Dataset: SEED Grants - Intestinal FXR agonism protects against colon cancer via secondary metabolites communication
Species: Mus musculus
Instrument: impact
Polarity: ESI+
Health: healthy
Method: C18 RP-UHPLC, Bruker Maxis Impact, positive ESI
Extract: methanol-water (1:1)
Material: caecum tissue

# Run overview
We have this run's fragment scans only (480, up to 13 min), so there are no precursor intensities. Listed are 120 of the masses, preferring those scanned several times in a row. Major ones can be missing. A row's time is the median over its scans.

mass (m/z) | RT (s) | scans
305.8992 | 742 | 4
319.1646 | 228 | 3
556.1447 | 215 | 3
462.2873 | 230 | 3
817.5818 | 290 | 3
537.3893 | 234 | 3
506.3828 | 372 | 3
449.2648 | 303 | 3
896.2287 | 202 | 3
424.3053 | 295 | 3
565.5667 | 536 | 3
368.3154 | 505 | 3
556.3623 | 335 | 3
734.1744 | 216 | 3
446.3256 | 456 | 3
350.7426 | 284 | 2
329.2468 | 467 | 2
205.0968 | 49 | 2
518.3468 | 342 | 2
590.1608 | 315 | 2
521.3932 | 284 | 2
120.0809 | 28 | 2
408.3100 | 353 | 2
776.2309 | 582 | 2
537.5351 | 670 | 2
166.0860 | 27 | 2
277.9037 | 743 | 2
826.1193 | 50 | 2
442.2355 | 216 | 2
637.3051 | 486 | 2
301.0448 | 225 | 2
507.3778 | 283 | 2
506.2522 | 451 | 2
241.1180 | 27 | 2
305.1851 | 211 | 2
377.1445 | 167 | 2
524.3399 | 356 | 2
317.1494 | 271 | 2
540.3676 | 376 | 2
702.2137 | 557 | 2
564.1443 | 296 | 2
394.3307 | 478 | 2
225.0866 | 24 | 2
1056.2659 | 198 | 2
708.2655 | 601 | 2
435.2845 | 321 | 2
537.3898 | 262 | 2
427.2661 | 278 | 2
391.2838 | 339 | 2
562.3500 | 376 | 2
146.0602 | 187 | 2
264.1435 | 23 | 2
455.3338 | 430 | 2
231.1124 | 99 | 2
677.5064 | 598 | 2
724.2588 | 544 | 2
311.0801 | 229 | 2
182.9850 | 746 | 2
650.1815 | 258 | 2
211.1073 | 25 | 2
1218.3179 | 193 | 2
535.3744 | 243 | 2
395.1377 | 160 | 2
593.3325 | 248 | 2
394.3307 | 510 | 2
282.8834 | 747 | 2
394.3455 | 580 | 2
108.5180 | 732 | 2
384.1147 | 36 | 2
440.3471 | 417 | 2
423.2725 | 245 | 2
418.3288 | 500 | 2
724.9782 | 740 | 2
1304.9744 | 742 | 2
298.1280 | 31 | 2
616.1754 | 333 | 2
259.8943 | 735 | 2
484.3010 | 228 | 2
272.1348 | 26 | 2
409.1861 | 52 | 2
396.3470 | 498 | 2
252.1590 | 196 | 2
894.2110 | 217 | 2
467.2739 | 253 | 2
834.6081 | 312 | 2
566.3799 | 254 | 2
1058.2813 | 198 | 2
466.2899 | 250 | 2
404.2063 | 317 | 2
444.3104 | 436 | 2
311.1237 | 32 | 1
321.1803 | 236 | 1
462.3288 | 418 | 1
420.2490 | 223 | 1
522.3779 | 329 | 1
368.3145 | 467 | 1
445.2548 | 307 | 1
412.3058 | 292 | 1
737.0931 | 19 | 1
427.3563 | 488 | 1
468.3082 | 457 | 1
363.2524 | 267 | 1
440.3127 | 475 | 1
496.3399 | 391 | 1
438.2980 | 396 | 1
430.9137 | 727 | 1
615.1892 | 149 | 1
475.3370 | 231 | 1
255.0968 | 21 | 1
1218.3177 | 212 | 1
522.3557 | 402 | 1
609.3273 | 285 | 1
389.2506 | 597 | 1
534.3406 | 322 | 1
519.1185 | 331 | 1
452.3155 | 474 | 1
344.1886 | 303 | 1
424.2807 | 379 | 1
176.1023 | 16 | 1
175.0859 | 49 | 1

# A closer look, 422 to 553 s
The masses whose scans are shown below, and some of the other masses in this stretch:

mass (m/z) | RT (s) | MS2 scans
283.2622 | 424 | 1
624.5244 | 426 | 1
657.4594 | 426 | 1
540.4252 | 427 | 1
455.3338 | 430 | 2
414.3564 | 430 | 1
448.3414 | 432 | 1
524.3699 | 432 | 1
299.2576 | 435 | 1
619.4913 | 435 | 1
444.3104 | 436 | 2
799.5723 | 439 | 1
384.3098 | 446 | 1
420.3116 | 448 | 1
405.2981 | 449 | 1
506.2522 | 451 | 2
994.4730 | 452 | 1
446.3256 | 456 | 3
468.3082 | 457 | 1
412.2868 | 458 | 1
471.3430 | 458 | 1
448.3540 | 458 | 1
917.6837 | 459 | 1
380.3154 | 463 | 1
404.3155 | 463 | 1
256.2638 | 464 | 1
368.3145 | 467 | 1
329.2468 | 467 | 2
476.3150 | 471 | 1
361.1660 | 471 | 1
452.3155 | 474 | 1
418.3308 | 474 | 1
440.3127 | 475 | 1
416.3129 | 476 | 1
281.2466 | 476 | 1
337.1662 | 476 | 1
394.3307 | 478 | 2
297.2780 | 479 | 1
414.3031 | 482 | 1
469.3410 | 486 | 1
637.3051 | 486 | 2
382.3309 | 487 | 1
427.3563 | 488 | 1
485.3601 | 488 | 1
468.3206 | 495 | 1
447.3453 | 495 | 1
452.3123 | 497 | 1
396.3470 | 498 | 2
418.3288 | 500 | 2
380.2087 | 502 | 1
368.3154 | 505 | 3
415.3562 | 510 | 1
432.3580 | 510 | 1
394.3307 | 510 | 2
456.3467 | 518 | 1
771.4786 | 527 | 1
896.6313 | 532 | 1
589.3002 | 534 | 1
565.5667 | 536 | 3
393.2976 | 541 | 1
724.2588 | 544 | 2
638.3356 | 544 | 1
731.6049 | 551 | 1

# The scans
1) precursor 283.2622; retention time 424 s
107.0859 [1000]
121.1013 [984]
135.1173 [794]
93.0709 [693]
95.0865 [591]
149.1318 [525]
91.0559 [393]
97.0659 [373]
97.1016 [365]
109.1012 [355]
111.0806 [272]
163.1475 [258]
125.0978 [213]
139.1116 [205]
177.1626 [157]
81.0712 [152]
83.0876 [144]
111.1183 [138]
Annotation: Likely formula C18H34O2 ([M+H]+, ion C18H35O2+).
Assigned peaks: 97.1016 C7H13+; 107.0859 C8H11+; 109.1012 C8H13+; 111.0806 C7H11O+; 121.1013 C9H13+; 135.1173 C10H15+; 139.1116 C9H15O+; 149.1318 C11H17+

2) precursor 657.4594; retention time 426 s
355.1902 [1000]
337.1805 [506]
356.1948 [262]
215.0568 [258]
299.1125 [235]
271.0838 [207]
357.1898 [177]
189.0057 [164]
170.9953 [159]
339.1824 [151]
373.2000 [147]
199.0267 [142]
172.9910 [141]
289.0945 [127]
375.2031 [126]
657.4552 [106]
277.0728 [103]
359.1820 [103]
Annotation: Candidate ion formulas, none certain: C35H66N2O7P+, score 0.29.

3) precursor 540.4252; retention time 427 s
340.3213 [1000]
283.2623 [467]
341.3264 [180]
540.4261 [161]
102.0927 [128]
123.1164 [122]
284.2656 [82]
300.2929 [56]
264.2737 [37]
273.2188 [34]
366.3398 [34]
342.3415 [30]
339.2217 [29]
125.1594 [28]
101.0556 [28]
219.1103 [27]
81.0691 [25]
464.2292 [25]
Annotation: Likely formula C31H57NO6 ([M+H]+, ion C31H58NO6+).
Assigned peaks: 123.1164 C9H15+; 283.2623 C18H35O2+; 340.3213 C21H42NO2+; 540.4261 precursor
Chance of each structure for C31H57NO6 [M+H]+: CCCCCCCCCCCCCCCC(=O)OCCN1C(C)(C)CC(OC(=O)CCC(=O)O)CC1(C)C (in silico): 23%; something else: 77%

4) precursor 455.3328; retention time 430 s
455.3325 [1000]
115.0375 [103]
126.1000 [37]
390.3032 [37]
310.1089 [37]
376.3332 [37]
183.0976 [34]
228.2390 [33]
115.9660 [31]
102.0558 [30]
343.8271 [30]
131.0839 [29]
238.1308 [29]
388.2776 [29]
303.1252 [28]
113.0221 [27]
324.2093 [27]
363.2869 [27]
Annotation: Ion formula probably C24H48NaO6+. A better scan would help confirm this.

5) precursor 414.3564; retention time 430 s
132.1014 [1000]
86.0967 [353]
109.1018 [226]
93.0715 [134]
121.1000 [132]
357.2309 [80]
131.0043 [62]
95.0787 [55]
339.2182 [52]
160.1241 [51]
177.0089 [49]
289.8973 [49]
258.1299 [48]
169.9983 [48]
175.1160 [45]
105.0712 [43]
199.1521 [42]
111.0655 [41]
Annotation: The ion is C24H48NO4+.
Assigned peaks: 86.0967 C5H12N+; 109.1018 C8H13+; 121.1000 C9H13+; 132.1014 C6H14NO2+

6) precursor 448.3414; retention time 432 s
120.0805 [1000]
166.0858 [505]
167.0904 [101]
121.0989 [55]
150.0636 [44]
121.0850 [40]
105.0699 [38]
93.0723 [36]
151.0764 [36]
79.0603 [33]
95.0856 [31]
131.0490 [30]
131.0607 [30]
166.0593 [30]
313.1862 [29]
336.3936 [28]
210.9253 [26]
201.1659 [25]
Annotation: The ion is C27H46NO4+.
Assigned peaks: 120.0805 C8H10N+; 166.0858 C9H12NO2+

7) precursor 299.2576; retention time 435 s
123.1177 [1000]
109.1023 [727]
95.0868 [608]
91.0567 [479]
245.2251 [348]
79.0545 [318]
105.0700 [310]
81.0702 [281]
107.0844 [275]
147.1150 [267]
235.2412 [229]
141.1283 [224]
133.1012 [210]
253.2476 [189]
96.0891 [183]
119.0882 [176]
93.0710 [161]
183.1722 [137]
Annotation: The ion is C18H35O3+. A better scan would help confirm this.

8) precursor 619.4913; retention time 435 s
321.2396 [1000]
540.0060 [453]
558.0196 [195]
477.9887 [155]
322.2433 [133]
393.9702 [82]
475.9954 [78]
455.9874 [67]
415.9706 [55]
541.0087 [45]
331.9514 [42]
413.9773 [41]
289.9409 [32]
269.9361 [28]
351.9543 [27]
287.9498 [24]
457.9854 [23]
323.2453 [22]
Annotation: The ion is C36H68NaO6+.
Assigned peaks: 321.2396 C18H34NaO3+

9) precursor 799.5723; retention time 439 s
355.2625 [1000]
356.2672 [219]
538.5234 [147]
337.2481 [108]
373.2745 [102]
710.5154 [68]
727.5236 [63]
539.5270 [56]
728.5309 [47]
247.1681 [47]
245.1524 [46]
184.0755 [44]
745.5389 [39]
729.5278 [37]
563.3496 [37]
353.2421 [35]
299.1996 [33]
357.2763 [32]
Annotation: Likely formula C48H78O9 ([M+H]+, ion C48H79O9+). A better scan would help confirm this.
Assigned peaks: 245.1524 C16H21O2+; 247.1681 C16H23O2+; 355.2625 C24H35O2+; 373.2745 C24H37O3+
Chance of each structure for C48H78O9 [M+H]+: CC(CCC(=O)OC1CCC2(C)C(C1)CC(O)C1C2CC(O)C2(C)C(C(C)CCC(=O)O)CCC12)C1CCC2C3C(O)CC4CC(O)CCC4(C)C3CC(O)C12C: 24%; CC(CCC(=O)OC(=O)CCC(C)C1CCC2C3C(O)CC4CC(O)CCC4(C)C3CC(O)C12C)C1CCC2C3C(O)CC4CC(O)CCC4(C)C3CC(O)C12C: 4%; something else: 72%

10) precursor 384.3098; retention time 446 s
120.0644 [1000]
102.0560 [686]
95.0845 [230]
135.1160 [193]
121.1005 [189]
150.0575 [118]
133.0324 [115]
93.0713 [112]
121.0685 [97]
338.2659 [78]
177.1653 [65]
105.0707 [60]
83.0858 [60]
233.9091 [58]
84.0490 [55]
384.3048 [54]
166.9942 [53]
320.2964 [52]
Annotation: The ion is C22H42NO4+. A better scan would help confirm this.
Assigned peaks: 83.0858 C6H11+; 95.0845 C7H11+; 105.0707 C8H9+; 120.0644 C4H10NO3+; 121.1005 C9H13+; 135.1160 C10H15+

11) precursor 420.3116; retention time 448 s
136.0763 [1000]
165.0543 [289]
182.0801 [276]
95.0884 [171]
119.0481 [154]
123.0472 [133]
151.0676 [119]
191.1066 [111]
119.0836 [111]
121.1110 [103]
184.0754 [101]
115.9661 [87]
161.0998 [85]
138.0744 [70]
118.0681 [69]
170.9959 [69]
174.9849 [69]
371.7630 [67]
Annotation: [M+H]+ of C25H41NO4; a weak lead is Tyr-C16:0, CCCCCCCCCCCCCCCC(=O)NC(Cc1ccc(O)cc1)C(=O)O or something close to it. Class: Carboxylic acids and derivatives.
Assigned peaks: 119.0481 C8H7O+; 136.0763 C8H10NO+; 165.0543 C9H9O3+; 182.0801 C9H12NO3+; 184.0754 C12H10NO+; 191.1066 C12H15O2+
Chance of each structure for C25H41NO4 [M+H]+: Tyr-C16:0, CCCCCCCCCCCCCCCC(=O)NC(Cc1ccc(O)cc1)C(=O)O: 37%; something else: 63%

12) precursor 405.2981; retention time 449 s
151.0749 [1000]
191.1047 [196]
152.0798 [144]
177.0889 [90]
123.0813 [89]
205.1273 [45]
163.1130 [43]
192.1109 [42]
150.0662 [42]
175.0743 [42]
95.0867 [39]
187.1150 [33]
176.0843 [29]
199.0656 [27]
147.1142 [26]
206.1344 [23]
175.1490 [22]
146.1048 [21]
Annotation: Likely formula C25H40O4 ([M+H]+, ion C25H41O4+). A better scan would help confirm this.
Assigned peaks: 151.0749 C9H11O2+; 175.0743 C11H11O2+
Chance of each structure for C25H40O4 [M+H]+: 11'-Carboxy-gamma-chromanol, Cc1c(O)cc2c(c1C)OC(C)(CCCC(C)CCCC(C)CCC(=O)O)CC2: 50%; something else: 50%

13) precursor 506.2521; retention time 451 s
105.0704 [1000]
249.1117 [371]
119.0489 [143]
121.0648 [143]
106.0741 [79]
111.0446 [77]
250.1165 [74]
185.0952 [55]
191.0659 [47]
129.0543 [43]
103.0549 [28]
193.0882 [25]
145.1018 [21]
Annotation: [M+NH4]+ of C30H32O6; a weak lead is Cc1ccc(C2OCC(C3OC(c4ccc(C)cc4)OC4COC(c5ccc(C)cc5)OC43)O2)cc1 or something close to it.
Assigned peaks: 105.0704 C8H9+; 111.0446 C6H7O2+; 119.0489 C8H7O+; 121.0648 C8H9O+; 129.0543 C6H9O3+; 185.0952 C13H13O+; 249.1117 C14H17O4+
Chance of each structure for C30H32O6 [M+NH4]+: Cc1ccc(C2OCC(C3OC(c4ccc(C)cc4)OC4COC(c5ccc(C)cc5)OC43)O2)cc1: 19%; something else: 81%

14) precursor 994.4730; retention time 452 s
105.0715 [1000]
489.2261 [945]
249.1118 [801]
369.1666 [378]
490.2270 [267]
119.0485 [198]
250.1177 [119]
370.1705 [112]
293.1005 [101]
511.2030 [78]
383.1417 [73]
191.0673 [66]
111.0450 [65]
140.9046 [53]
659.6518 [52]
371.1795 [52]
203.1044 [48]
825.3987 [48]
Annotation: Elutes with scan 13, and the two masses fit one molecule, C30H32O6, as [M+NH4]+ there and [2M+NH4]+ here. The ion is then C60H68NO12+.
Assigned peaks: 119.0485 C8H7O+; 249.1118 C14H17O4+; 293.1005 C15H17O6+; 371.1795 C29H23+; 383.1417 C29H19O+; 489.2261 C30H33O6+; 511.2030 C39H27O+; 825.3987 C52H57O9+

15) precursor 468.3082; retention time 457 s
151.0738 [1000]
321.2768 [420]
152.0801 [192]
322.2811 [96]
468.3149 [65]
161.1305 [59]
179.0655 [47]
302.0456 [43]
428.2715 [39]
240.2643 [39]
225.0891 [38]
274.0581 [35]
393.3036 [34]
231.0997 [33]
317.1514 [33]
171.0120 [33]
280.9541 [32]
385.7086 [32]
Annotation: The ion is C27H43NNaO4+. This ion alone may not settle the call.

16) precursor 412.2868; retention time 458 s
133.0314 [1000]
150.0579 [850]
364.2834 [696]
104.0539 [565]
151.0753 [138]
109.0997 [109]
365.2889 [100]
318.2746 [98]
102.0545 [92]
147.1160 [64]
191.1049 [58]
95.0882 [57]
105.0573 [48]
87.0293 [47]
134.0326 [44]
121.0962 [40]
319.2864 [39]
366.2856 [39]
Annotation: Tentatively the lipid FA 18:2 amide of methionine (C23H41NO3S, [M+H]+).
Assigned peaks: 102.0545 C4H8NO2+; 133.0314 C5H9O2S+; 147.1160 C11H15+; 150.0579 C5H12NO2S+; 151.0753 C9H11O2+; 364.2834 C22H38NO3+ (loss of CH4S)

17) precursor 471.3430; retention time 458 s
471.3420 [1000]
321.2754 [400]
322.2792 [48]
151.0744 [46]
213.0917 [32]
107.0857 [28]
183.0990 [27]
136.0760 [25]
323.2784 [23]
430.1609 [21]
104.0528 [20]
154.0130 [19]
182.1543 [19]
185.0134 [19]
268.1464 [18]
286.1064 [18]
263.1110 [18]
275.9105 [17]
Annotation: Small ions: 136.0760 C8H10NO+, 107.0857 C8H11+.

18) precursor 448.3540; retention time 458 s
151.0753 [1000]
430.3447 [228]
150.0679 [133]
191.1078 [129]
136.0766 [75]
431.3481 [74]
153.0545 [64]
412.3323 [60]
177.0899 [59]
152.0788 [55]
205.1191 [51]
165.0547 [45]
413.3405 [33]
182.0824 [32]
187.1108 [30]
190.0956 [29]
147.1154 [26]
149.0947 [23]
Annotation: Losses from the precursor: H2O to 430.3447. Small ions: 153.0545 C8H9O3+. Candidate ion formulas, none certain: C24H51NO4P+, score 0.48; C26H46N3O3+, score 0.10.

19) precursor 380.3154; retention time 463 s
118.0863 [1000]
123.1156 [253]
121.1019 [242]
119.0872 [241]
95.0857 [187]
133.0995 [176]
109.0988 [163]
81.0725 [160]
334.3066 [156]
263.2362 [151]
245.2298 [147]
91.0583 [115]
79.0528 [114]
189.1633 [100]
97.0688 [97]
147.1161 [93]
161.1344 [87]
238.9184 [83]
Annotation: Tentatively the lipid FA 18:2 amide of valine (C23H41NO3, [M+H]+). A better scan would help confirm this.
Assigned peaks: 95.0857 C7H11+; 118.0863 C5H12NO2+; 121.1019 C9H13+; 147.1161 C11H15+; 189.1633 C14H21+; 263.2362 C18H31O+

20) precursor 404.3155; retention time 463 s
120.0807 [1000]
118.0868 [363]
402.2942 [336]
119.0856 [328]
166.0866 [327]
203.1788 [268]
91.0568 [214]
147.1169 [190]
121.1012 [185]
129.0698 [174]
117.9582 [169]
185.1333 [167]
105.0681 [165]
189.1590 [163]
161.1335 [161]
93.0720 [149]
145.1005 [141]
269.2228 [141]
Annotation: Likely Phe-C16:0, CCCCCCCCCCCCCCCC(=O)NC(Cc1ccccc1)C(=O)O or a close isomer (C25H41NO3, [M+H]+).
Assigned peaks: 118.0868 C5H12NO2+; 119.0856 C9H11+; 120.0807 C8H10N+; 121.1012 C9H13+; 129.0698 C10H9+; 145.1005 C11H13+; 147.1169 C11H15+; 166.0866 C9H12NO2+; 203.1788 C15H23+
Chance of each structure for C25H41NO3 [M+H]+: Phe-C16:0, CCCCCCCCCCCCCCCC(=O)NC(Cc1ccccc1)C(=O)O: 24%; something else: 76%

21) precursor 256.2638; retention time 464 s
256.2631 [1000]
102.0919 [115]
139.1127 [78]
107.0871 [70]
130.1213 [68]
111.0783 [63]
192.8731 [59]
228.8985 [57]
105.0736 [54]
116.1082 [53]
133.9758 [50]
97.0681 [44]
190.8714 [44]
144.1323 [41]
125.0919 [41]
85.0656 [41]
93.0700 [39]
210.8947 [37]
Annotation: Ion formula probably C16H34NO+. A better scan would help confirm this.

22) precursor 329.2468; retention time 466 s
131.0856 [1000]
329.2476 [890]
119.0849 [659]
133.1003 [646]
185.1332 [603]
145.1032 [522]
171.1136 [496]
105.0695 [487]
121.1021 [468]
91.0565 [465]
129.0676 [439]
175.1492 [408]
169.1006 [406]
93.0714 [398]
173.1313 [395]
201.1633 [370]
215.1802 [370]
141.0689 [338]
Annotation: The ion is C22H33O2+. A better scan would help confirm this.

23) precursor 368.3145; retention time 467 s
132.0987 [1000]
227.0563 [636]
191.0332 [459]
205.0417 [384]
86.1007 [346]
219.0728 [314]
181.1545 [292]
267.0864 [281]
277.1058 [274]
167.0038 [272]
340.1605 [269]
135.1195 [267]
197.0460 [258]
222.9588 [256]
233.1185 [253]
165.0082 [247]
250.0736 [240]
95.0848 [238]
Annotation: The ion is C22H42NO3+. A better scan would help confirm this.

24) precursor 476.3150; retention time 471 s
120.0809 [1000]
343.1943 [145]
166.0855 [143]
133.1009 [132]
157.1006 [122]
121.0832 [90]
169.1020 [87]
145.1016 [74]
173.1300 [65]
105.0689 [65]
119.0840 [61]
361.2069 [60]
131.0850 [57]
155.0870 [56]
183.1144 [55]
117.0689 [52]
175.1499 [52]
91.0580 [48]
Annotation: Probably FA 22:6 amide of phenylalanine, C31H41NO3, as [M+H]+.
Assigned peaks: 105.0689 C8H9+; 117.0689 C9H9+; 120.0809 C8H10N+; 131.0850 C10H11+; 133.1009 C10H13+; 145.1016 C11H13+; 157.1006 C12H13+; 166.0855 C9H12NO2+; 343.1943 C24H25NO+•

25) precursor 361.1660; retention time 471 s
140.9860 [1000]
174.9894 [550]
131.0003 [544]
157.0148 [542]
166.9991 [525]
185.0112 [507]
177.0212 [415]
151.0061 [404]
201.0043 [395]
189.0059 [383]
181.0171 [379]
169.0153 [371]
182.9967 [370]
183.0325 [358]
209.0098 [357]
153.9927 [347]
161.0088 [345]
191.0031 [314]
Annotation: Reads as metal adduct ion.

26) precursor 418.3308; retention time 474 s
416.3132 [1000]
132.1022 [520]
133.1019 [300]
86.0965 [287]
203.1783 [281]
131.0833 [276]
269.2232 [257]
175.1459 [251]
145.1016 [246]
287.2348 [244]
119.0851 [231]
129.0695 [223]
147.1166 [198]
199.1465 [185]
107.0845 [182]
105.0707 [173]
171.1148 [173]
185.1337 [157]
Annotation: Ion formula probably C26H44NO3+. A better scan would help confirm this.

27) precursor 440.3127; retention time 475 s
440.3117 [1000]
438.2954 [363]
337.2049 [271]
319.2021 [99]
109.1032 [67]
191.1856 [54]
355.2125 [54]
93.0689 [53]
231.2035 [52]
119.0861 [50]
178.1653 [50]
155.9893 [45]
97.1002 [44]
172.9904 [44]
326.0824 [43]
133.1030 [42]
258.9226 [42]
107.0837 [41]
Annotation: Ion formula probably C26H43NNaO3+. This ion alone may not settle the call.

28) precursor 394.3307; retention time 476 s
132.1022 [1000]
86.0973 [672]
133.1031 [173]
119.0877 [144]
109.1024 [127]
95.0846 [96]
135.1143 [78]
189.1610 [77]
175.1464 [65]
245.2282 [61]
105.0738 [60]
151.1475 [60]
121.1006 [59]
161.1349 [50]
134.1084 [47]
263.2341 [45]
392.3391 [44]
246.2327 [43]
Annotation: Probably FA 18:2 amide of leucine, C24H43NO3, as [M+H]+.
Assigned peaks: 86.0973 C5H12N+; 95.0846 C7H11+; 121.1006 C9H13+; 132.1022 C6H14NO2+; 151.1475 C11H19+

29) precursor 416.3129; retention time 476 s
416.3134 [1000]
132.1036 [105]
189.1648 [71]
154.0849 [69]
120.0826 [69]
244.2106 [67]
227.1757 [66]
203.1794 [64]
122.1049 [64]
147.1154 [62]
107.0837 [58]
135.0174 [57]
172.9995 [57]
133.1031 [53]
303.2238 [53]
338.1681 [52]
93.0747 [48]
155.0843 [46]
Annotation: Appears at about the same time as scan 28, and together they fit one molecule, C24H43NO3, as [M+H]+ there and [M+Na]+ here. So this ion is probably C24H43NNaO3+.

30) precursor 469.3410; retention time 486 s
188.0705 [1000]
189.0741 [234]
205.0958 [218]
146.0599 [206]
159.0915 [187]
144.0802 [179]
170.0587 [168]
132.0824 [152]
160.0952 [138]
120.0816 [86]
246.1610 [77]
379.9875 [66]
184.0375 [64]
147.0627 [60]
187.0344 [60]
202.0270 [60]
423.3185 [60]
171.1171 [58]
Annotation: Probably FA 18:1 amide of tryptophan, C29H44N2O3, as [M+H]+.
Assigned peaks: 120.0816 C8H10N+; 144.0802 C10H10N+; 146.0599 C9H8NO+; 159.0915 C10H11N2+; 171.1171 C13H15+; 188.0705 C11H10NO2+

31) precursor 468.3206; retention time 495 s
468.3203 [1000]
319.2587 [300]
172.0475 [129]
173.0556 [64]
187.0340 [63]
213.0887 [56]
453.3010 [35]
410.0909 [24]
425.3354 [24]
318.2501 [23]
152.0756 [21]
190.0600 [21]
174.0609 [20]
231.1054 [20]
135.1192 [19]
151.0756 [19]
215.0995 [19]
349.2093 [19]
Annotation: Small ions: 173.0556 C6H9N2O4+, 151.0756 C9H11O2+.

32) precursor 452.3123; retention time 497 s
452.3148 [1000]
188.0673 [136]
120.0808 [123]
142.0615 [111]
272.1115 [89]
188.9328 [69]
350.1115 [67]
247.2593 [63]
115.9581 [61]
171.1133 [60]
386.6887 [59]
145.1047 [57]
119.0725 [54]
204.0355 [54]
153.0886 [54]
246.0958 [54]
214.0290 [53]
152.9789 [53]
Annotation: The ion is C27H43NNaO3+. This ion alone may not settle the call.

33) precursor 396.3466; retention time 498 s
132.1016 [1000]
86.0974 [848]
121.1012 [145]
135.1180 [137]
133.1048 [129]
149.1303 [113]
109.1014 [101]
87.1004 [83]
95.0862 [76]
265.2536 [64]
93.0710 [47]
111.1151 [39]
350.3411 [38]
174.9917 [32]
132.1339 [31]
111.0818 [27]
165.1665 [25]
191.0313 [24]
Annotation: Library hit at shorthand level: FA 18:1 amide of leucine | C24H45NO3 | [M+H]+.
Assigned peaks: 95.0862 C7H11+; 109.1014 C8H13+; 121.1012 C9H13+; 132.1016 C6H14NO2+; 350.3411 C23H44NO+ (loss of CH2O2)

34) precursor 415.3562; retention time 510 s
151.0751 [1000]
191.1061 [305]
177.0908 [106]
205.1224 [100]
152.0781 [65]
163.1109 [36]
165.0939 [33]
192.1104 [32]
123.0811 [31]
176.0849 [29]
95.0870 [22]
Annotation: Ion formula probably C28H47O2+.
Assigned peaks: 151.0751 C9H11O2+; 177.0908 C11H13O2+; 191.1061 C12H15O2+; 205.1224 C13H17O2+

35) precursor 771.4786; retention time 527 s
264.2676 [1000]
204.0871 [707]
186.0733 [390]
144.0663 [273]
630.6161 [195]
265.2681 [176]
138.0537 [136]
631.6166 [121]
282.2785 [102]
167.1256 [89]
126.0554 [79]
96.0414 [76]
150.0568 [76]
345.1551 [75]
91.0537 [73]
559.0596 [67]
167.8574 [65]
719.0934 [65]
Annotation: Small ions: 126.0554 C6H8NO2+, 91.0537 C7H7+.

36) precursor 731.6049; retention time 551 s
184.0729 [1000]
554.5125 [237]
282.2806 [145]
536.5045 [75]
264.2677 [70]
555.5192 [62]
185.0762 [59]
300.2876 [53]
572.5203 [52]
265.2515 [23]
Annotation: Lipid: SM 36:1;O2 (C41H83N2O6P, [M+H]+).
Assigned peaks: 184.0729 C5H15NO4P+; 264.2677 C18H34N+; 536.5045 C34H66NO3+

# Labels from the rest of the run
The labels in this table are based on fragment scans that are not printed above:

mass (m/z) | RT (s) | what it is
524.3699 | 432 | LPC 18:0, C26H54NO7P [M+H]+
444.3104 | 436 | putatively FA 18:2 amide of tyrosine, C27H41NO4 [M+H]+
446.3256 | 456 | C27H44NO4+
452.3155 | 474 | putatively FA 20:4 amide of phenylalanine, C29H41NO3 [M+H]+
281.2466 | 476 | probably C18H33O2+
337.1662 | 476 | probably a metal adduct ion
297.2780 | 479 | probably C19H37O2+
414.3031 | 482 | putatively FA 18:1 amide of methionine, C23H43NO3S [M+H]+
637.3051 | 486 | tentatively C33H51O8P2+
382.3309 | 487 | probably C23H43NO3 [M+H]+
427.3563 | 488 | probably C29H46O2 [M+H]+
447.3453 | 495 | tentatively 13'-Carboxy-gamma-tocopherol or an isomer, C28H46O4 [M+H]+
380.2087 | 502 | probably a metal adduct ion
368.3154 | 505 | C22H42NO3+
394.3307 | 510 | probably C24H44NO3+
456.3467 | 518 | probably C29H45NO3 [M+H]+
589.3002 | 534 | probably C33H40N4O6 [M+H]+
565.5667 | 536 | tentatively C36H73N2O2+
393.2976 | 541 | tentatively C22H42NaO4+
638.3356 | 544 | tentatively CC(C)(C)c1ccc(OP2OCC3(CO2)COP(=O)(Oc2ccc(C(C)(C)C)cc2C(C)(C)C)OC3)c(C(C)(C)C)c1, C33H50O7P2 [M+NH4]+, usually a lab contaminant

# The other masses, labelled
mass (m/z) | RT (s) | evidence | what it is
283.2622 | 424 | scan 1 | probably C18H34O2 [M+H]+
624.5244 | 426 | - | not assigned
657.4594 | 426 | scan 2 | not assigned
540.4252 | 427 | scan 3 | probably C31H57NO6 [M+H]+
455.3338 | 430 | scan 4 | tentatively C24H48NaO6+
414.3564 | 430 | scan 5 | C24H48NO4+
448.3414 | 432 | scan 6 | C27H46NO4+
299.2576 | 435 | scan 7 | probably C18H35O3+
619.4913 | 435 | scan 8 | C36H68NaO6+
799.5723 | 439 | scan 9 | probably C48H78O9 [M+H]+
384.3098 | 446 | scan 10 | probably C22H42NO4+
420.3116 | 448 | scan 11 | tentatively Tyr-C16:0 or an isomer, C25H41NO4 [M+H]+
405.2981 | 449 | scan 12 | probably C25H40O4 [M+H]+
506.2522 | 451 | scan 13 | tentatively Cc1ccc(C2OCC(C3OC(c4ccc(C)cc4)OC4COC(c5ccc(C)cc5)OC43)O2)cc1 or an isomer, C30H32O6 [M+NH4]+, usually a lab contaminant
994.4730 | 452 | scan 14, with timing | probably [2M+NH4]+ of the molecule that gives 506.2522 (C30H32O6), usually a lab contaminant
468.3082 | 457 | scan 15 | probably C27H43NNaO4+
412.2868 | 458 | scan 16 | tentatively FA 18:2 amide of methionine, C23H41NO3S [M+H]+
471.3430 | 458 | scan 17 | not assigned
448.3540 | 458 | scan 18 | not assigned
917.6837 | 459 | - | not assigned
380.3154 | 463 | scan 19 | tentatively FA 18:2 amide of valine, C23H41NO3 [M+H]+
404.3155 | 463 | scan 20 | likely Phe-C16:0 or an isomer, C25H41NO3 [M+H]+
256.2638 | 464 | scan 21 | tentatively C16H34NO+
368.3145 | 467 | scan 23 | probably C22H42NO3+
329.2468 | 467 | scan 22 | probably C22H33O2+
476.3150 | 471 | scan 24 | likely FA 22:6 amide of phenylalanine, C31H41NO3 [M+H]+
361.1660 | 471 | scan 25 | probably a metal adduct ion
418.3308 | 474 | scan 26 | tentatively C26H44NO3+
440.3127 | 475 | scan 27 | tentatively C26H43NNaO3+
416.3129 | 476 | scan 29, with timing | probably [M+Na]+ of the molecule that gives 394.3307 (likely FA 18:2 amide of leucine)
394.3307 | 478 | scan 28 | likely FA 18:2 amide of leucine, C24H43NO3 [M+H]+
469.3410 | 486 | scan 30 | likely FA 18:1 amide of tryptophan, C29H44N2O3 [M+H]+
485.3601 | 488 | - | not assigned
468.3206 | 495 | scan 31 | not assigned
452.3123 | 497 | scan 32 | probably C27H43NNaO3+
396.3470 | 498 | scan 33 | putatively FA 18:1 amide of leucine, C24H45NO3 [M+H]+
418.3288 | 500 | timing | probably [M+Na]+ of the molecule that gives 396.3470 (putatively FA 18:1 amide of leucine)
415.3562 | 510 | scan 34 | tentatively C28H47O2+
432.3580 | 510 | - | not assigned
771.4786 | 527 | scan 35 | not assigned
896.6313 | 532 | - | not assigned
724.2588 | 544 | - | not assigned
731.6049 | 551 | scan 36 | SM 36:1;O2, C41H83N2O6P [M+H]+

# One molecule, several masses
- At 451 s, 2 masses probably come from one molecule, tentatively Cc1ccc(C2OCC(C3OC(c4ccc(C)cc4)OC4COC(c5ccc(C)cc5)OC43)O2)cc1 or an isomer (C30H32O6), usually a lab contaminant: 506.2522 [M+NH4]+ and 994.4730 [2M+NH4]+.
- At 478 s, 2 masses probably come from one molecule, likely FA 18:2 amide of leucine (C24H43NO3): 394.3307 [M+H]+ and 416.3129 [M+Na]+.
- At 498 s, 2 masses probably come from one molecule, putatively FA 18:1 amide of leucine (C24H45NO3): 396.3470 [M+H]+ and 418.3288 [M+Na]+.